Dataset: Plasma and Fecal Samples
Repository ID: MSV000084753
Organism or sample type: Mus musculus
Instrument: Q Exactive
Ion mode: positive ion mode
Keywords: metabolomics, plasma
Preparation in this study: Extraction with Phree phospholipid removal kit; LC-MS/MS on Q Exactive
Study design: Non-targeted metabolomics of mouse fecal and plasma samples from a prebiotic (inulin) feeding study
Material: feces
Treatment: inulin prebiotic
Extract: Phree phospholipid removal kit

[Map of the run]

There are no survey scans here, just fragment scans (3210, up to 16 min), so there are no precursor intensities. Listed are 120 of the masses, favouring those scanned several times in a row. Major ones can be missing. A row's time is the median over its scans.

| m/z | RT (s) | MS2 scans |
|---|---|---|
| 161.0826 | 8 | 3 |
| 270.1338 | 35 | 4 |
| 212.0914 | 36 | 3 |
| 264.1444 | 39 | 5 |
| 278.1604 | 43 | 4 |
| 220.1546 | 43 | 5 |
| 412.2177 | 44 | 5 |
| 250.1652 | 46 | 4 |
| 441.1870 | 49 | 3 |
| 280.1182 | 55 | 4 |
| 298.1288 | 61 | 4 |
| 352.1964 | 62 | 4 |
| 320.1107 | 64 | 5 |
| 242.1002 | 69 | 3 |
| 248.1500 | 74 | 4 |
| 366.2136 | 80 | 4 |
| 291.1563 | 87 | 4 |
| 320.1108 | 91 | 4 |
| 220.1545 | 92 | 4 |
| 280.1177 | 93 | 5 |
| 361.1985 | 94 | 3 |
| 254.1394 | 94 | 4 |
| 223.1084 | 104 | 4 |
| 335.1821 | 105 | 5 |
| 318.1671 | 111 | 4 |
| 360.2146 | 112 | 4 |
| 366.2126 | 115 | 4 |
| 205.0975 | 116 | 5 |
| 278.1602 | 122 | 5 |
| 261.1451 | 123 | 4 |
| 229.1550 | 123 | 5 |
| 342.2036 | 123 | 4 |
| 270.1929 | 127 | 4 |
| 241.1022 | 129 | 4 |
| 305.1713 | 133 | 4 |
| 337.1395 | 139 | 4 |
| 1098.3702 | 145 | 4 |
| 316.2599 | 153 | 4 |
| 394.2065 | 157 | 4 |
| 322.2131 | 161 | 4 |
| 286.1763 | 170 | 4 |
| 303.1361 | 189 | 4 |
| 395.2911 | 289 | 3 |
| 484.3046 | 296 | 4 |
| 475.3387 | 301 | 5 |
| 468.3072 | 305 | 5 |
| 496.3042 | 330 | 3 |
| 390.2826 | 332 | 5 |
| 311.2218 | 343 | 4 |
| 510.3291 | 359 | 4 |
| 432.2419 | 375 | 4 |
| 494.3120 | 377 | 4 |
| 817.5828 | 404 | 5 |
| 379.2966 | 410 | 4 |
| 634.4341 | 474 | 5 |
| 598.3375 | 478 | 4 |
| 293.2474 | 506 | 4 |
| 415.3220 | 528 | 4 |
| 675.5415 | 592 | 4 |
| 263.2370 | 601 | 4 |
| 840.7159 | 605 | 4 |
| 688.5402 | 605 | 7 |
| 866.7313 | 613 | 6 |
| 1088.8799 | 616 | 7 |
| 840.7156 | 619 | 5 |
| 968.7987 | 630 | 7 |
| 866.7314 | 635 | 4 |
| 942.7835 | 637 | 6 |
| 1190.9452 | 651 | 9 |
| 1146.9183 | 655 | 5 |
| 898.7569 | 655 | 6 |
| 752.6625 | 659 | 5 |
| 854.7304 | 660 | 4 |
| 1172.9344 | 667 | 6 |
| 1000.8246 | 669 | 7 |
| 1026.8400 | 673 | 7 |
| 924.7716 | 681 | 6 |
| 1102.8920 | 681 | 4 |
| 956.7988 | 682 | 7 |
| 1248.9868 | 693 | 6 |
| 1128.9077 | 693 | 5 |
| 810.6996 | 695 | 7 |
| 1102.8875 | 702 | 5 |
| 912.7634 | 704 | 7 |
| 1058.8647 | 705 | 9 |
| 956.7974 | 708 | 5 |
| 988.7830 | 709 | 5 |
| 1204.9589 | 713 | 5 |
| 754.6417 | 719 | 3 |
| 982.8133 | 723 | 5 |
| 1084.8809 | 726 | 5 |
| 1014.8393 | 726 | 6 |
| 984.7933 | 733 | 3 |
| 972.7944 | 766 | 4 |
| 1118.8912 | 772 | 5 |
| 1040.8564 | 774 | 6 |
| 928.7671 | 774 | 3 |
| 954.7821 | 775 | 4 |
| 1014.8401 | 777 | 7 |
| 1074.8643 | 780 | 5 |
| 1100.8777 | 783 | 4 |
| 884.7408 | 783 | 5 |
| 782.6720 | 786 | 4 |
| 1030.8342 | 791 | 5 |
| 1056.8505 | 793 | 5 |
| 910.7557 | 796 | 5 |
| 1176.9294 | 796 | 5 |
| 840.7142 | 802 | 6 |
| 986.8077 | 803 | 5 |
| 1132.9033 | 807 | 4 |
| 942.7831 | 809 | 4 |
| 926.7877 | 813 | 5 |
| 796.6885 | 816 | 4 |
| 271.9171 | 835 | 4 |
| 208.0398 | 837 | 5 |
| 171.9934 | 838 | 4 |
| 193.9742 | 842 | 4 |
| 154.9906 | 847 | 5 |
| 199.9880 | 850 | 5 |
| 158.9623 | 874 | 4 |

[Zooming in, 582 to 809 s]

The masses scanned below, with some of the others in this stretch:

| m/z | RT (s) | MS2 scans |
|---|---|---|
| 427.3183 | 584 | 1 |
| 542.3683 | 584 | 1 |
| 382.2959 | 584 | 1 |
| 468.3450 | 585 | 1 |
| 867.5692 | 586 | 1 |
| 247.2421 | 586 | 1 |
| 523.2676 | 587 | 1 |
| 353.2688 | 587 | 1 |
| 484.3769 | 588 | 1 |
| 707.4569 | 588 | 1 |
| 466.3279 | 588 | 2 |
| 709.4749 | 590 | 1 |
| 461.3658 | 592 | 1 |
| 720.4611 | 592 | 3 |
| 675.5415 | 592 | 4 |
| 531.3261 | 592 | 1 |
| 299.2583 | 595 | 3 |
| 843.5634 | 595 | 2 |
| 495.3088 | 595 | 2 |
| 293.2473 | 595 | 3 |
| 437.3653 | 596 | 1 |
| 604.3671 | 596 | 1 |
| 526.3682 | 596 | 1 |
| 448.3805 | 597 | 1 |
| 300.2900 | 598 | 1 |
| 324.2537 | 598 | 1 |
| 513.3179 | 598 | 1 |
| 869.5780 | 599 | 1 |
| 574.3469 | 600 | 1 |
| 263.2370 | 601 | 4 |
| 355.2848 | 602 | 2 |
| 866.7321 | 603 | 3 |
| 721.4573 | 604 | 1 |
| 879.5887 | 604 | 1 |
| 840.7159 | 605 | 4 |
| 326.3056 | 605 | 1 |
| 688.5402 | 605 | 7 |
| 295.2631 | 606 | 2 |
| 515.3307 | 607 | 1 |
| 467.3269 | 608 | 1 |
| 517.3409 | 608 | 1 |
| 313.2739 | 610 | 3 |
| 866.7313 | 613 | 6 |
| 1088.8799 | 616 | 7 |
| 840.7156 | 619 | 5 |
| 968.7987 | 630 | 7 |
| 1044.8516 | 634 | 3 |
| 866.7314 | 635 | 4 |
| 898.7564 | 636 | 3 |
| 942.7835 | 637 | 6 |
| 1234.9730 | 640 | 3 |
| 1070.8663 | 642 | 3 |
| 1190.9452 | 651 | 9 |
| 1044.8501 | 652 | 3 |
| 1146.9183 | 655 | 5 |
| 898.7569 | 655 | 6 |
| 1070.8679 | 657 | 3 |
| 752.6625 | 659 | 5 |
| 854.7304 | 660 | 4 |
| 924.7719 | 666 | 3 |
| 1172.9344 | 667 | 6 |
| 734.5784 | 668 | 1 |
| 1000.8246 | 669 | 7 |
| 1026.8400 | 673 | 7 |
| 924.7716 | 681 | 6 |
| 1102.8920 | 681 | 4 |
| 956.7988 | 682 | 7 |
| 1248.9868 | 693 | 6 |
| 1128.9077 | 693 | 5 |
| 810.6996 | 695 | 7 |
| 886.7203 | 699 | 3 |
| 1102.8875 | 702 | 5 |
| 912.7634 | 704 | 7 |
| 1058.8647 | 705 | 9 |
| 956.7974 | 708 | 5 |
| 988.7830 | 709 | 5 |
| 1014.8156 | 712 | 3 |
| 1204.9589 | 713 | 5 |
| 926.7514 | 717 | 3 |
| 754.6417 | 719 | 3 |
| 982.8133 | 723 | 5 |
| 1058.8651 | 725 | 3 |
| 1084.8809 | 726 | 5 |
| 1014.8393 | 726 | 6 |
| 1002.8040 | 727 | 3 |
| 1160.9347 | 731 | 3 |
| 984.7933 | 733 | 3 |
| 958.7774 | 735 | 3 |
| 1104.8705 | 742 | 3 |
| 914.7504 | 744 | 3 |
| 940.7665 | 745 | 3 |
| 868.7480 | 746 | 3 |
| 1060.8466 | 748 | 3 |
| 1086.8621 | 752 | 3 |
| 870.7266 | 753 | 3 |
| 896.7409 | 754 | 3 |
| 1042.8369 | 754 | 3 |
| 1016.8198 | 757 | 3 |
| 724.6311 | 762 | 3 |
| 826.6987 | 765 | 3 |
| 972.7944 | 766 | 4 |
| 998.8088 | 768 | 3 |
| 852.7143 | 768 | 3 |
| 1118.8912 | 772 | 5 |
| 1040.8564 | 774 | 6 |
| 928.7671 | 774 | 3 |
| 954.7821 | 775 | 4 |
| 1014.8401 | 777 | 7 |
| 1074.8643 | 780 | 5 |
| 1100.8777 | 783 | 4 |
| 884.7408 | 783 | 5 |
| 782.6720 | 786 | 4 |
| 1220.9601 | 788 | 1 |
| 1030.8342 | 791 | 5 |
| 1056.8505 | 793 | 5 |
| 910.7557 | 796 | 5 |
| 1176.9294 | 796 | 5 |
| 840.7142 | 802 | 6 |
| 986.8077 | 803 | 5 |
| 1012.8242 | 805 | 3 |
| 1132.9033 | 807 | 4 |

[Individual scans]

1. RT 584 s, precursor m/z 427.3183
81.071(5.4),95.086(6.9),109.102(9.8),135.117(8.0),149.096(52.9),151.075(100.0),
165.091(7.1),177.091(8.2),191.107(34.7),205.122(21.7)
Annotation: Ion formula C28H43O3+; adduct and structure open. Confidence 1.00. Class: Prenol lipids.
Ranked candidates for C28H42O3 [M+H]+:
  13'-Hydroxy-gamma-tocotrienol, CC(=CCCC(C)=CCCC(C)=CCCC1(C)CCc2cc(O)c(C)c(C)c2O1)CO, p=0.17
  other, p=0.83
Peaks:
  205.122 C13H17O2+
  191.107 C12H15O2+
  177.091 C11H13O2+
  165.091 C10H13O2+
  151.075 C9H11O2+
  149.096 C10H13O+
  135.117 C10H15+
  109.102 C8H13+
  95.086 C7H11+
  81.071 C6H9+

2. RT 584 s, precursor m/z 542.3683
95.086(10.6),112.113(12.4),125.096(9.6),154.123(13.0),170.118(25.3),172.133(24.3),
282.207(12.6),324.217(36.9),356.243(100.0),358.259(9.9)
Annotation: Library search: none. Tentative formulas, best first: C29H52NO8+ 0.70. Under C29H52NO8+: assigned ions: 358.259 C19H36NO5+, 356.243 C19H34NO5+, 324.217 C18H30NO4+, 282.207 C16H28NO3+, 172.133 C9H18NO2+, 170.118 C9H16NO2+, 154.123 C9H16NO+, 125.096 C8H13O+, 112.113 C7H14N+, 95.086 C7H11+.

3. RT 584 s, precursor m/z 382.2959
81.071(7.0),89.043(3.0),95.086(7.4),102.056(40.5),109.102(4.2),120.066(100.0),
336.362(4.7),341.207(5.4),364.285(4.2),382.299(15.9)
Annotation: Ion formula C22H40NO4+; adduct and structure open. Confidence 1.00.
Peaks:
  382.299 precursor
  364.285 C22H38NO3+ (loss of H2O)
  120.066 C4H10NO3+
  109.102 C8H13+
  102.056 C4H8NO2+
  95.086 C7H11+
  81.071 C6H9+

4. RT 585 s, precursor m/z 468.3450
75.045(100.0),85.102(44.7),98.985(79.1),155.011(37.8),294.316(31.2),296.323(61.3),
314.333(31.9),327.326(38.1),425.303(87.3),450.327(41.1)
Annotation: Tentatively the lipid LPE O-18:0 (C23H50NO6P, [M+H]+). Confidence 0.64.
Peaks:
  425.303 C21H46O6P+ (loss of C2H5N)
  327.326 C21H43O2+
  294.316 C20H40N+
  155.011 C3H8O5P+
  98.985 H4O4P+
  85.102 C6H13+
  75.045 C3H7O2+

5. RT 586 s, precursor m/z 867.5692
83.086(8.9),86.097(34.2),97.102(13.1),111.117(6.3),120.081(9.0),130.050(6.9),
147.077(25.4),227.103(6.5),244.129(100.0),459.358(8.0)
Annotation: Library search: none. No confident formula. By mass alone: 147.077 C5H11N2O3+, 130.050 C5H8NO3+, 120.081 C8H10N+, 111.117 C8H15+, 97.102 C7H13+, 86.097 C5H12N+, 83.086 C6H11+. Possible markers: 86.097 (leucine or isoleucine immonium).

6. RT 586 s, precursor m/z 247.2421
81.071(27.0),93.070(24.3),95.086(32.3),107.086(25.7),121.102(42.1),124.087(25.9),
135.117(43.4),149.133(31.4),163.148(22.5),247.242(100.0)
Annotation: Ion formula C18H31+; adduct and structure open. Confidence 1.00.
Peaks:
  247.242 precursor
  163.148 C12H19+ (loss of C6H12)
  149.133 C11H17+ (loss of C7H14)
  135.117 C10H15+
  121.102 C9H13+
  107.086 C8H11+
  95.086 C7H11+
  93.070 C7H9+
  81.071 C6H9+

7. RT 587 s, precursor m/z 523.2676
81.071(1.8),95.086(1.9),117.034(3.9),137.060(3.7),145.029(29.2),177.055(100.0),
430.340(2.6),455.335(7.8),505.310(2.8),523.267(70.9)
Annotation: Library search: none. Tentative formulas, best first: C29H40NaO7+ 0.45.

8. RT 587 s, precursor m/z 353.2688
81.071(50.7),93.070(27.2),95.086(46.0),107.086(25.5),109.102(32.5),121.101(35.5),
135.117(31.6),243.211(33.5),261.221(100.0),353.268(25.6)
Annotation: Tentatively the lipid MG 18:3 (C21H36O4, [M+H]+). Confidence 0.57.
Peaks:
  353.268 precursor
  261.221 C18H29O+ (loss of C3H8O3)
  243.211 C18H27+
  135.117 C10H15+
  121.101 C9H13+
  109.102 C8H13+
  107.086 C8H11+
  95.086 C7H11+
  93.070 C7H9+
  81.071 C6H9+

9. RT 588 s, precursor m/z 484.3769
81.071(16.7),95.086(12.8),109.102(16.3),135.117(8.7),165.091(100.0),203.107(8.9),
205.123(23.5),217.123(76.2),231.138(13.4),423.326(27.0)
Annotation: Tentative composition C31H50NO3+. Confidence 0.67.
Peaks:
  423.326 C29H43O2+ (loss of C2H7NO)
  231.138 C15H19O2+
  217.123 C14H17O2+
  205.123 C13H17O2+
  203.107 C13H15O2+
  165.091 C10H13O2+
  135.117 C10H15+
  109.102 C8H13+
  95.086 C7H11+
  81.071 C6H9+

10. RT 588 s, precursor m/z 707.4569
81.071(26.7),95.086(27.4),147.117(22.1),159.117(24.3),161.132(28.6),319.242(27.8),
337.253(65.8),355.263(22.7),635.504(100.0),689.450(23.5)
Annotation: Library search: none. No confident formula. By mass alone: 161.132 C12H17+, 159.117 C12H15+, 147.117 C11H15+, 95.086 C7H11+, 81.071 C6H9+.

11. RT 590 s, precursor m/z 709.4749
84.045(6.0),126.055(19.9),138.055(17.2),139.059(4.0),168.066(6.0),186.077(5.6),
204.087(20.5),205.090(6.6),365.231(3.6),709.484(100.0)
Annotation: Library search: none. No confident formula. By mass alone: 168.066 C8H10NO3+, 138.055 C7H8NO2+, 126.055 C6H8NO2+, 84.045 C4H6NO+. Possible markers: 84.045 (glutamate or glutamine fragment).

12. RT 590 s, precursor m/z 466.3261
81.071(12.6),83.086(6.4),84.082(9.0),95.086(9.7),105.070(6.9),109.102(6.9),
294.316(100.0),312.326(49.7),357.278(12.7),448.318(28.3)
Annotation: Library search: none. Tentative formulas, best first: C25H44N3O5+ 0.35. Neutral losses: H2O to 448.318. By mass alone: 109.102 C8H13+, 105.070 C8H9+, 95.086 C7H11+, 84.082 C5H10N+, 83.086 C6H11+, 81.071 C6H9+.

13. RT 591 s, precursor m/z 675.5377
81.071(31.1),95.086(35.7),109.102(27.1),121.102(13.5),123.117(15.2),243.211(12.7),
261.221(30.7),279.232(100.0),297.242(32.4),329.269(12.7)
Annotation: Tentative composition C33H75N2O11+. This ion alone may not settle the call. Confidence 0.60.
Peaks:
  329.269 C19H37O4+
  297.242 C18H33O3+
  279.232 C18H31O2+
  261.221 C18H29O+
  243.211 C18H27+
  123.117 C9H15+
  121.102 C9H13+
  109.102 C8H13+
  95.086 C7H11+
  81.071 C6H9+

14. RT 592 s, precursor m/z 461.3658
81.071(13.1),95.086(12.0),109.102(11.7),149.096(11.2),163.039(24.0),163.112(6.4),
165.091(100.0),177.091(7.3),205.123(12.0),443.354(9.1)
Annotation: Tentatively 13'-carboxy-alpha-tocopherol, Cc1c(C)c2c(c(C)c1O)CCC(C)(CCCC(C)CCCC(C)CCCC(C)C(=O)O)O2 or a related isomer (C29H48O4, [M+H]+). Confidence 0.54. Class: Prenol lipids.
Peaks:
  443.354 C29H47O3+ (loss of H2O)
  205.123 C13H17O2+
  177.091 C11H13O2+
  165.091 C10H13O2+
  163.112 C11H15O+
  163.039 C9H7O3+
  149.096 C10H13O+
  109.102 C8H13+
  95.086 C7H11+
  81.071 C6H9+

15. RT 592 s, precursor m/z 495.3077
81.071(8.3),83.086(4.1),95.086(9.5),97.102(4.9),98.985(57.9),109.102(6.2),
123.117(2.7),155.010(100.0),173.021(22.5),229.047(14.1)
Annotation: C24H48O8P+; most likely C24H47O8P as [M+H]+. No structure assigned. Confidence 0.99. Class: Glycerophospholipids.
Peaks:
  229.047 C6H14O7P+
  173.021 C3H10O6P+
  155.010 C3H8O5P+
  109.102 C8H13+
  98.985 H4O4P+
  97.102 C7H13+
  95.086 C7H11+
  83.086 C6H11+
  81.071 C6H9+

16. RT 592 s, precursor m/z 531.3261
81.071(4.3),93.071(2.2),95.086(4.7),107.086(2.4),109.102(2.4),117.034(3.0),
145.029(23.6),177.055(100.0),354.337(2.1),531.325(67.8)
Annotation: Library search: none. Tentative formulas, best first: C30H47N2O4S+ 0.36.

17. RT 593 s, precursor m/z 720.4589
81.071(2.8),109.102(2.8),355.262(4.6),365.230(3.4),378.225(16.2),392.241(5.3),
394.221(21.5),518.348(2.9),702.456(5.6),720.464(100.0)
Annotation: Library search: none. No confident formula. By mass alone: 109.102 C8H13+, 81.071 C6H9+.

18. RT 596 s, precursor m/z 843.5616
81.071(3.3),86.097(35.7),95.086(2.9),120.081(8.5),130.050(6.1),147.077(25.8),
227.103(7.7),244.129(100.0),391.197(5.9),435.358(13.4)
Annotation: Tentative composition C45H75N6O9+. Confidence 0.79. Class: Polypeptides.
Peaks:
  435.358 C26H47N2O3+
  244.129 C10H18N3O4+
  227.103 C10H15N2O4+
  147.077 C5H11N2O3+
  130.050 C5H8NO3+
  120.081 C8H10N+
  86.097 C5H12N+

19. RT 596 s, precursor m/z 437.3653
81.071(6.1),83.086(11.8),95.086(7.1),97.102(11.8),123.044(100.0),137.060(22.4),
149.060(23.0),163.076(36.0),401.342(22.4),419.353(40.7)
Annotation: C27H49O4+; most likely C27H48O4 as [M+H]+. No structure assigned. Confidence 0.98. Class: Fatty Acyls.
Ranked candidates for C27H48O4 [M+H]+:
  OCCCCCCCCCCCCCCCCCCCC(O)Cc1cc(O)cc(O)c1 (in silico), p=0.07
  CCCCCCC(O)C(O)CCCCCCCCCCCCCc1cc(O)cc(O)c1 (in silico), p=0.06
  other, p=0.87
Peaks:
  419.353 C27H47O3+ (loss of H2O)
  401.342 C27H45O2+ (loss of 2 H2O)
  163.076 C10H11O2+
  149.060 C9H9O2+
  137.060 C8H9O2+
  123.044 C7H7O2+
  97.102 C7H13+
  95.086 C7H11+
  83.086 C6H11+
  81.071 C6H9+

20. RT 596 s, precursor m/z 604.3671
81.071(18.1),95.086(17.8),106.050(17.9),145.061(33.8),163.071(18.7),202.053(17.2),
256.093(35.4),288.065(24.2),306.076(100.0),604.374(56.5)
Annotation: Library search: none. No confident formula. By mass alone: 145.061 C5H9N2O3+, 106.050 C3H8NO3+, 95.086 C7H11+, 81.071 C6H9+.

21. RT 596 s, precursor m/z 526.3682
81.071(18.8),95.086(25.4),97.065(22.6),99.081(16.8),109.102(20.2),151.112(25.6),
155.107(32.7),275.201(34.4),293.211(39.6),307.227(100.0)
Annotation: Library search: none. Tentative formulas, best first: C28H52N3O4S+ 0.10. By mass alone: 151.112 C10H15O+, 109.102 C8H13+, 99.081 C6H11O+, 97.065 C6H9O+, 95.086 C7H11+, 81.071 C6H9+.

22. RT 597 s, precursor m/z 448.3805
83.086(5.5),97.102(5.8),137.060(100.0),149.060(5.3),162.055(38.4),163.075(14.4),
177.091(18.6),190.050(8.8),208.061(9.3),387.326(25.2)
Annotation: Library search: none. No confident formula. By mass alone: 97.102 C7H13+, 83.086 C6H11+.

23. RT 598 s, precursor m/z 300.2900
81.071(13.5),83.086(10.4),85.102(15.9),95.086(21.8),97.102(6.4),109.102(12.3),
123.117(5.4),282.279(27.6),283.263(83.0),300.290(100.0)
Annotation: Likely Palmitoylethanolamide, CCCCCCCCCCCCCCCC(=O)NCCO or a close isomer (C18H37NO2, [M+H]+). Confidence 0.76. Class: Organonitrogen compounds.
Peaks:
  300.290 precursor
  283.263 C18H35O2+ (loss of NH3)
  282.279 C18H36NO+ (loss of H2O)
  123.117 C9H15+
  109.102 C8H13+
  97.102 C7H13+
  95.086 C7H11+
  85.102 C6H13+
  83.086 C6H11+
  81.071 C6H9+

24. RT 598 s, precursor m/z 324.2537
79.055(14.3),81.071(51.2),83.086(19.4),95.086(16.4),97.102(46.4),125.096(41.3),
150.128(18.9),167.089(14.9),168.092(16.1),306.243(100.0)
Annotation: C19H34NO3+; most likely C19H33NO3 as [M+H]+. No structure assigned. Confidence 0.88.
Peaks:
  306.243 C19H32NO2+ (loss of H2O)
  150.128 C10H16N+
  125.096 C8H13O+
  97.102 C7H13+
  95.086 C7H11+
  83.086 C6H11+
  81.071 C6H9+
  79.055 C6H7+

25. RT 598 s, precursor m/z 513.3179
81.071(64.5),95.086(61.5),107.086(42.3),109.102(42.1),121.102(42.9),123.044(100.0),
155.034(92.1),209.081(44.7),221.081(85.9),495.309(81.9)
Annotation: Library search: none. No confident formula. Neutral losses: H2O to 495.309. By mass alone: 123.044 C7H7O2+, 121.102 C9H13+, 109.102 C8H13+, 107.086 C8H11+, 95.086 C7H11+, 81.071 C6H9+.

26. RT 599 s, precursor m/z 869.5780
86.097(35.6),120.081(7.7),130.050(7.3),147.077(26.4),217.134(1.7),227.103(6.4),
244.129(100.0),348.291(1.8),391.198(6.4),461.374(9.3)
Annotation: C47H77N6O9+; most likely C47H76N6O9 as [M+H]+. No structure assigned. Confidence 0.72.
Peaks:
  461.374 C28H49N2O3+
  244.129 C10H18N3O4+
  227.103 C10H15N2O4+
  147.077 C5H11N2O3+
  130.050 C5H8NO3+
  120.081 C8H10N+
  86.097 C5H12N+

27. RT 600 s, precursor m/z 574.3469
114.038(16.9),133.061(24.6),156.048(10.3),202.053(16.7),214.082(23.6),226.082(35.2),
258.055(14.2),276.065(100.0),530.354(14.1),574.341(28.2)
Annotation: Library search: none. No confident formula.

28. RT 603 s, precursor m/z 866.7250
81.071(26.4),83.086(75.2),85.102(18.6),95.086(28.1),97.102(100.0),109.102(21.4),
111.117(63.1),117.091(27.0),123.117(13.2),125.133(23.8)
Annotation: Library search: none. No confident formula. By mass alone: 125.133 C9H17+, 123.117 C9H15+, 117.091 C6H13O2+, 111.117 C8H15+, 109.102 C8H13+, 97.102 C7H13+, 95.086 C7H11+, 85.102 C6H13+, 83.086 C6H11+, 81.071 C6H9+.

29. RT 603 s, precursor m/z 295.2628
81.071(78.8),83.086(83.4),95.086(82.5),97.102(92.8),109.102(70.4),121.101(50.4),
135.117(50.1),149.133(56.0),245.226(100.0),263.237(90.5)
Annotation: C19H35O2+; most likely C19H34O2 as [M+H]+. No structure assigned. Confidence 0.83.
Peaks:
  263.237 C18H31O+ (loss of CH4O)
  245.226 C18H29+
  149.133 C11H17+
  135.117 C10H15+
  121.101 C9H13+
  109.102 C8H13+
  97.102 C7H13+
  95.086 C7H11+
  83.086 C6H11+
  81.071 C6H9+

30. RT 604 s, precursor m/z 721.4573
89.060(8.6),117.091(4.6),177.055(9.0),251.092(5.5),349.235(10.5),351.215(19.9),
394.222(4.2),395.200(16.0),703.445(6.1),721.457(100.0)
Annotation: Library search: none. No confident formula. Neutral losses: H2O to 703.445. By mass alone: 117.091 C6H13O2+, 89.060 C4H9O2+. Possible markers: 89.060 (polyethylene glycol unit).

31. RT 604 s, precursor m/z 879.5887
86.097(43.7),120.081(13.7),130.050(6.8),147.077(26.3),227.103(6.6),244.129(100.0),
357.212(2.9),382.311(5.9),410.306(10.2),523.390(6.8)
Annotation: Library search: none. No confident formula. By mass alone: 147.077 C5H11N2O3+, 130.050 C5H8NO3+, 120.081 C8H10N+, 86.097 C5H12N+. Possible markers: 86.097 (leucine or isoleucine immonium).

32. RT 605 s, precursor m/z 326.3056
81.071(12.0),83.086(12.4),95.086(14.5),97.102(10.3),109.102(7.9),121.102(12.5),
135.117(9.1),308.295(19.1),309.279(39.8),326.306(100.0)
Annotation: Tentatively the lipid NAE 18:1 (C20H39NO2, [M+H]+). Confidence 0.53.
Peaks:
  326.306 precursor
  309.279 C20H37O2+ (loss of NH3)
  308.295 C20H38NO+ (loss of H2O)
  135.117 C10H15+
  121.102 C9H13+
  109.102 C8H13+
  97.102 C7H13+
  95.086 C7H11+
  83.086 C6H11+
  81.071 C6H9+

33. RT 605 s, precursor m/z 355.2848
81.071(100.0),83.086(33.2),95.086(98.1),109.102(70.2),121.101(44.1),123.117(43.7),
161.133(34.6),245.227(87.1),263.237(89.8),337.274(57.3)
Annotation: C21H39O4+; most likely C21H38O4 as [M+H]+. No structure assigned. Confidence 0.96.
Peaks:
  337.274 C21H37O3+ (loss of H2O)
  263.237 C18H31O+ (loss of C3H8O3)
  245.227 C18H29+
  161.133 C12H17+
  123.117 C9H15+
  121.101 C9H13+
  109.102 C8H13+
  95.086 C7H11+
  83.086 C6H11+
  81.071 C6H9+

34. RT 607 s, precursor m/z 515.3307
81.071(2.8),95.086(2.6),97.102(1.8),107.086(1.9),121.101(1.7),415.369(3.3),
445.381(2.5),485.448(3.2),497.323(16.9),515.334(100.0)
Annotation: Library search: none. Tentative formulas, best first: C30H47N2O3S+ 0.86. The first would be C30H46N2O3S as [M+H]+. Under C30H47N2O3S+: fragment formulas: 497.323 C30H45N2O2S+, 415.369 C27H47N2O+, 121.101 C9H13+, 107.086 C8H11+, 97.102 C7H13+, 95.086 C7H11+, 81.071 C6H9+.

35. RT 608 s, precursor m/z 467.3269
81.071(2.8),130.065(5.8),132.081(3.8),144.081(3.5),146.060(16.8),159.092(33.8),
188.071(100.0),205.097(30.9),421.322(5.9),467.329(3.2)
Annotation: C29H43N2O3+; most likely C29H42N2O3 as [M+H]+. No structure assigned. Confidence 0.98. Class: Carboxylic acids and derivatives.
Peaks:
  467.329 precursor
  421.322 C28H41N2O+ (loss of CH2O2)
  205.097 C11H13N2O2+
  188.071 C11H10NO2+
  159.092 C10H11N2+
  146.060 C9H8NO+
  130.065 C9H8N+

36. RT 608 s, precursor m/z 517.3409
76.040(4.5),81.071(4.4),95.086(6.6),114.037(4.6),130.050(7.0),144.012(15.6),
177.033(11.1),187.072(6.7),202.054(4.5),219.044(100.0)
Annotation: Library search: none. No confident formula. By mass alone: 130.050 C5H8NO3+, 95.086 C7H11+.

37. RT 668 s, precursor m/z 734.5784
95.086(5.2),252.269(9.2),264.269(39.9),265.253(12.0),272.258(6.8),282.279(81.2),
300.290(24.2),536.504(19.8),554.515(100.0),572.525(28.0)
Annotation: C40H80NO10+; most likely C40H79NO10 as [M+H]+. No structure assigned. Confidence 0.99. Class: Sphingolipids.
Peaks:
  572.525 C34H70NO5+
  554.515 C34H68NO4+
  536.504 C34H66NO3+
  300.290 C18H38NO2+
  282.279 C18H36NO+
  272.258 C16H34NO2+
  265.253 C18H33O+
  264.269 C18H34N+
  252.269 C17H34N+
  95.086 C7H11+

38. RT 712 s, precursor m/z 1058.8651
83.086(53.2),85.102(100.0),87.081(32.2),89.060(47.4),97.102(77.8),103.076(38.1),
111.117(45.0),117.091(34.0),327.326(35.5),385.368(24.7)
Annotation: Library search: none. No confident formula. By mass alone: 117.091 C6H13O2+, 111.117 C8H15+, 103.076 C5H11O2+, 97.102 C7H13+, 89.060 C4H9O2+, 87.081 C5H11O+, 85.102 C6H13+, 83.086 C6H11+. Possible markers: 89.060 (polyethylene glycol unit).

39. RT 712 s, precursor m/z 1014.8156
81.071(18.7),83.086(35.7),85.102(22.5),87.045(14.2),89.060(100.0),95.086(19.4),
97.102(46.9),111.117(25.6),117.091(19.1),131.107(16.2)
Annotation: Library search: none. No confident formula. By mass alone: 131.107 C7H15O2+, 117.091 C6H13O2+, 111.117 C8H15+, 97.102 C7H13+, 95.086 C7H11+, 89.060 C4H9O2+, 87.045 C4H7O2+, 85.102 C6H13+, 83.086 C6H11+, 81.071 C6H9+. Possible markers: 89.060 (polyethylene glycol unit).

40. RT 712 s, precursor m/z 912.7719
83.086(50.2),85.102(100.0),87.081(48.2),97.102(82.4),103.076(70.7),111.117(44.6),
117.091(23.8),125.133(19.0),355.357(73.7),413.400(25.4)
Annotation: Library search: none. No confident formula. By mass alone: 125.133 C9H17+, 117.091 C6H13O2+, 111.117 C8H15+, 103.076 C5H11O2+, 97.102 C7H13+, 87.081 C5H11O+, 85.102 C6H13+, 83.086 C6H11+.

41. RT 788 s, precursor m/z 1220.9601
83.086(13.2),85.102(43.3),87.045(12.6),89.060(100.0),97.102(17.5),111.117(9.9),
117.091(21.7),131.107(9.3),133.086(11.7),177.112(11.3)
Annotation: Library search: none. No confident formula. By mass alone: 133.086 C6H13O3+, 131.107 C7H15O2+, 117.091 C6H13O2+, 111.117 C8H15+, 97.102 C7H13+, 89.060 C4H9O2+, 87.045 C4H7O2+, 85.102 C6H13+, 83.086 C6H11+. Possible markers: 89.060 (polyethylene glycol unit).

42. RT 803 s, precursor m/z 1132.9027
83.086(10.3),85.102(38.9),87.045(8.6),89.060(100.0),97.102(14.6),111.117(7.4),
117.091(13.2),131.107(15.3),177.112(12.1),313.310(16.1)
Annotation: Tentative composition C60H126NO17+. Confidence 0.72.
Peaks:
  313.310 C20H41O2+
  131.107 C7H15O2+
  117.091 C6H13O2+
  111.117 C8H15+
  97.102 C7H13+
  87.045 C4H7O2+
  85.102 C6H13+
  83.086 C6H11+

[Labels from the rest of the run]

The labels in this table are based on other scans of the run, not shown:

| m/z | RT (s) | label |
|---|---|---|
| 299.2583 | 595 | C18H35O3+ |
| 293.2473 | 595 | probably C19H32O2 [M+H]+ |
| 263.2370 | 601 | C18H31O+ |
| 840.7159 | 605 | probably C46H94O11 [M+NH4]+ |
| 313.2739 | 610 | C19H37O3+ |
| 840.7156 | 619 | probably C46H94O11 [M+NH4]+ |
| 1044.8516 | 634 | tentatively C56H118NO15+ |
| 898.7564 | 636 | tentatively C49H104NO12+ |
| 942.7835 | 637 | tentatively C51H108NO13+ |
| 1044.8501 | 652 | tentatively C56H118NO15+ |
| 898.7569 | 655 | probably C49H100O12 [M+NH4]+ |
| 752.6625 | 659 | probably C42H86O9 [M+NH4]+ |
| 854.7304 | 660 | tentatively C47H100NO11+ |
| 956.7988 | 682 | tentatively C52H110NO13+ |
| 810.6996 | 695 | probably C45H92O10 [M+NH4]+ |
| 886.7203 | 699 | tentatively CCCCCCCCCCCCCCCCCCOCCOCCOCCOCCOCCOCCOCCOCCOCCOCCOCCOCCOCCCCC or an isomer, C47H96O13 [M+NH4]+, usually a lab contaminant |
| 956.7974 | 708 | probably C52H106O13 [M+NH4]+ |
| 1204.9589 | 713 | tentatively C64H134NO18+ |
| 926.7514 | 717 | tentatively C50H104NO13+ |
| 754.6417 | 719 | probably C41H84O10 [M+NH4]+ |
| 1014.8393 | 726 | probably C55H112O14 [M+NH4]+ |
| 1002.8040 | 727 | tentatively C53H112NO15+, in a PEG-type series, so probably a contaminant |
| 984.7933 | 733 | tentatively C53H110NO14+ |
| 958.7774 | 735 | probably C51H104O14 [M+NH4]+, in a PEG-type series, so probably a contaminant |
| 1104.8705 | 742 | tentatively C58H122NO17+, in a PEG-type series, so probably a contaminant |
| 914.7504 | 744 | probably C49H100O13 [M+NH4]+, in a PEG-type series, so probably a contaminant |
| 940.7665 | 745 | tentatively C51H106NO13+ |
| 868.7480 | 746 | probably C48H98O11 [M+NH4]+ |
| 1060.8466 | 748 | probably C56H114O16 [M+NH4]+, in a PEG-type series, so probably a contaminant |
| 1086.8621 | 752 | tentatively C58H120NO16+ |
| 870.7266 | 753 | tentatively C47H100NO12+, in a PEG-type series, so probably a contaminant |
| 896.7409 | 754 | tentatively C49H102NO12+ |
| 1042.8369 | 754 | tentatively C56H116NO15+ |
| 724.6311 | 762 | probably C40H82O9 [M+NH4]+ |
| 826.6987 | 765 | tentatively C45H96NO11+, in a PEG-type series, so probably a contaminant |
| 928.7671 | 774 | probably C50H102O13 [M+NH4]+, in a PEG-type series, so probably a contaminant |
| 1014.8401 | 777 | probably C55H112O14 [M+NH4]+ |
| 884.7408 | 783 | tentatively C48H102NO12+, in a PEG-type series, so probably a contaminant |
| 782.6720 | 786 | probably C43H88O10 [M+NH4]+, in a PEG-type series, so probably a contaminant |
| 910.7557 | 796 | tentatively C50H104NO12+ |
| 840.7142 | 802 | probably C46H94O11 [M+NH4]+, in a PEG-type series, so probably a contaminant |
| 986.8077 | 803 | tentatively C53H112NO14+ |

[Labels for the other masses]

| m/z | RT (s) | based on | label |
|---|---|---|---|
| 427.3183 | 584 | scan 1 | C28H43O3+ |
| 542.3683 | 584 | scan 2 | not assigned |
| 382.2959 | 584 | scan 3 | C22H40NO4+ |
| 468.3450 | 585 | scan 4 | tentatively LPE O-18:0, C23H50NO6P [M+H]+ |
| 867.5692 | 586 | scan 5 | not assigned |
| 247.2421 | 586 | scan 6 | C18H31+ |
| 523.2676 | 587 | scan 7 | not assigned |
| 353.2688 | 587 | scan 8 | tentatively MG 18:3, C21H36O4 [M+H]+ |
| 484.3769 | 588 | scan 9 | tentatively C31H50NO3+ |
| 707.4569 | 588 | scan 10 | not assigned |
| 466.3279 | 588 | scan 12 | not assigned |
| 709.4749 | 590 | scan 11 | not assigned |
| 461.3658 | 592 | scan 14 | tentatively 13'-carboxy-alpha-tocopherol or an isomer, C29H48O4 [M+H]+ |
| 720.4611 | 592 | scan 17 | not assigned |
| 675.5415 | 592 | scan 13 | tentatively C33H75N2O11+ |
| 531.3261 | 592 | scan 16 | not assigned |
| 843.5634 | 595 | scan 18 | tentatively C45H75N6O9+ |
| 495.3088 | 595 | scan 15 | probably C24H47O8P [M+H]+ |
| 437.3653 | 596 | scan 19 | probably C27H48O4 [M+H]+ |
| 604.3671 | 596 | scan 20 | not assigned |
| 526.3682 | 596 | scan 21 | not assigned |
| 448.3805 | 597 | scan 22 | not assigned |
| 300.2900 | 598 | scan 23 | likely Palmitoylethanolamide or an isomer, C18H37NO2 [M+H]+ |
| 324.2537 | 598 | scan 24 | probably C19H33NO3 [M+H]+ |
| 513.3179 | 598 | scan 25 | not assigned |
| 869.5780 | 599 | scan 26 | probably C47H76N6O9 [M+H]+ |
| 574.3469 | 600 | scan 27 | not assigned |
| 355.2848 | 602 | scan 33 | probably C21H38O4 [M+H]+ |
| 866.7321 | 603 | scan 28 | not assigned |
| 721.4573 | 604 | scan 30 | not assigned |
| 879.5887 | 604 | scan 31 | not assigned |
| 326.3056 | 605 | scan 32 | tentatively NAE 18:1, C20H39NO2 [M+H]+ |
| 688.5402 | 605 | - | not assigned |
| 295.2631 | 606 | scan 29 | probably C19H34O2 [M+H]+ |
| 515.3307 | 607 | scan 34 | not assigned |
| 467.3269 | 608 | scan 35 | probably C29H42N2O3 [M+H]+ |
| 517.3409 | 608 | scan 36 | not assigned |
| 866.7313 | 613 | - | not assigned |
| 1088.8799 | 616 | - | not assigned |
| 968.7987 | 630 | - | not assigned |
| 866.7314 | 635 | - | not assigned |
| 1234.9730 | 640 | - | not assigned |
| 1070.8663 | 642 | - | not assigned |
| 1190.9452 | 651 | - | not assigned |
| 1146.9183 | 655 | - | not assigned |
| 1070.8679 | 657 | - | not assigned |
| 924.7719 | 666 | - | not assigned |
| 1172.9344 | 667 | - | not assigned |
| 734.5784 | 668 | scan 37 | probably C40H79NO10 [M+H]+ |
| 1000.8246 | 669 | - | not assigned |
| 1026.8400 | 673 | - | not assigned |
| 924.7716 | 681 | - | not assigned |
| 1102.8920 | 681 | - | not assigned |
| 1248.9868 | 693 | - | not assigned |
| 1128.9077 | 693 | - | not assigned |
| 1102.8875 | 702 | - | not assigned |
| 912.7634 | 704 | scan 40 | not assigned |
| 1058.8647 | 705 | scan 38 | not assigned |
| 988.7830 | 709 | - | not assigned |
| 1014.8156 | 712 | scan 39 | not assigned |
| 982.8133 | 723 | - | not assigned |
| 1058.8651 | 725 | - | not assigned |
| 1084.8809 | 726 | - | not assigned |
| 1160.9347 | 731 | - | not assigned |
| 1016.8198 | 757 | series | probably a PEG-type polymer or detergent, one of a series with steps of C2H4O |
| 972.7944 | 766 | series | probably a PEG-type polymer or detergent, one of a series with steps of C2H4O |
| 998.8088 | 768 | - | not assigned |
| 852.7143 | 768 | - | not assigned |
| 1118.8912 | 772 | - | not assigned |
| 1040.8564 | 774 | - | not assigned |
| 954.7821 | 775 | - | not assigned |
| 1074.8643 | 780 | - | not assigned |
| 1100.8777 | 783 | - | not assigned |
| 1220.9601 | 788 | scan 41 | not assigned |
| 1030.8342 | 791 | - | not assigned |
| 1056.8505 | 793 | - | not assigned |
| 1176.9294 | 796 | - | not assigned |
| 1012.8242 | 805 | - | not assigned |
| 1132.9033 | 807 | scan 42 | tentatively C60H126NO17+ |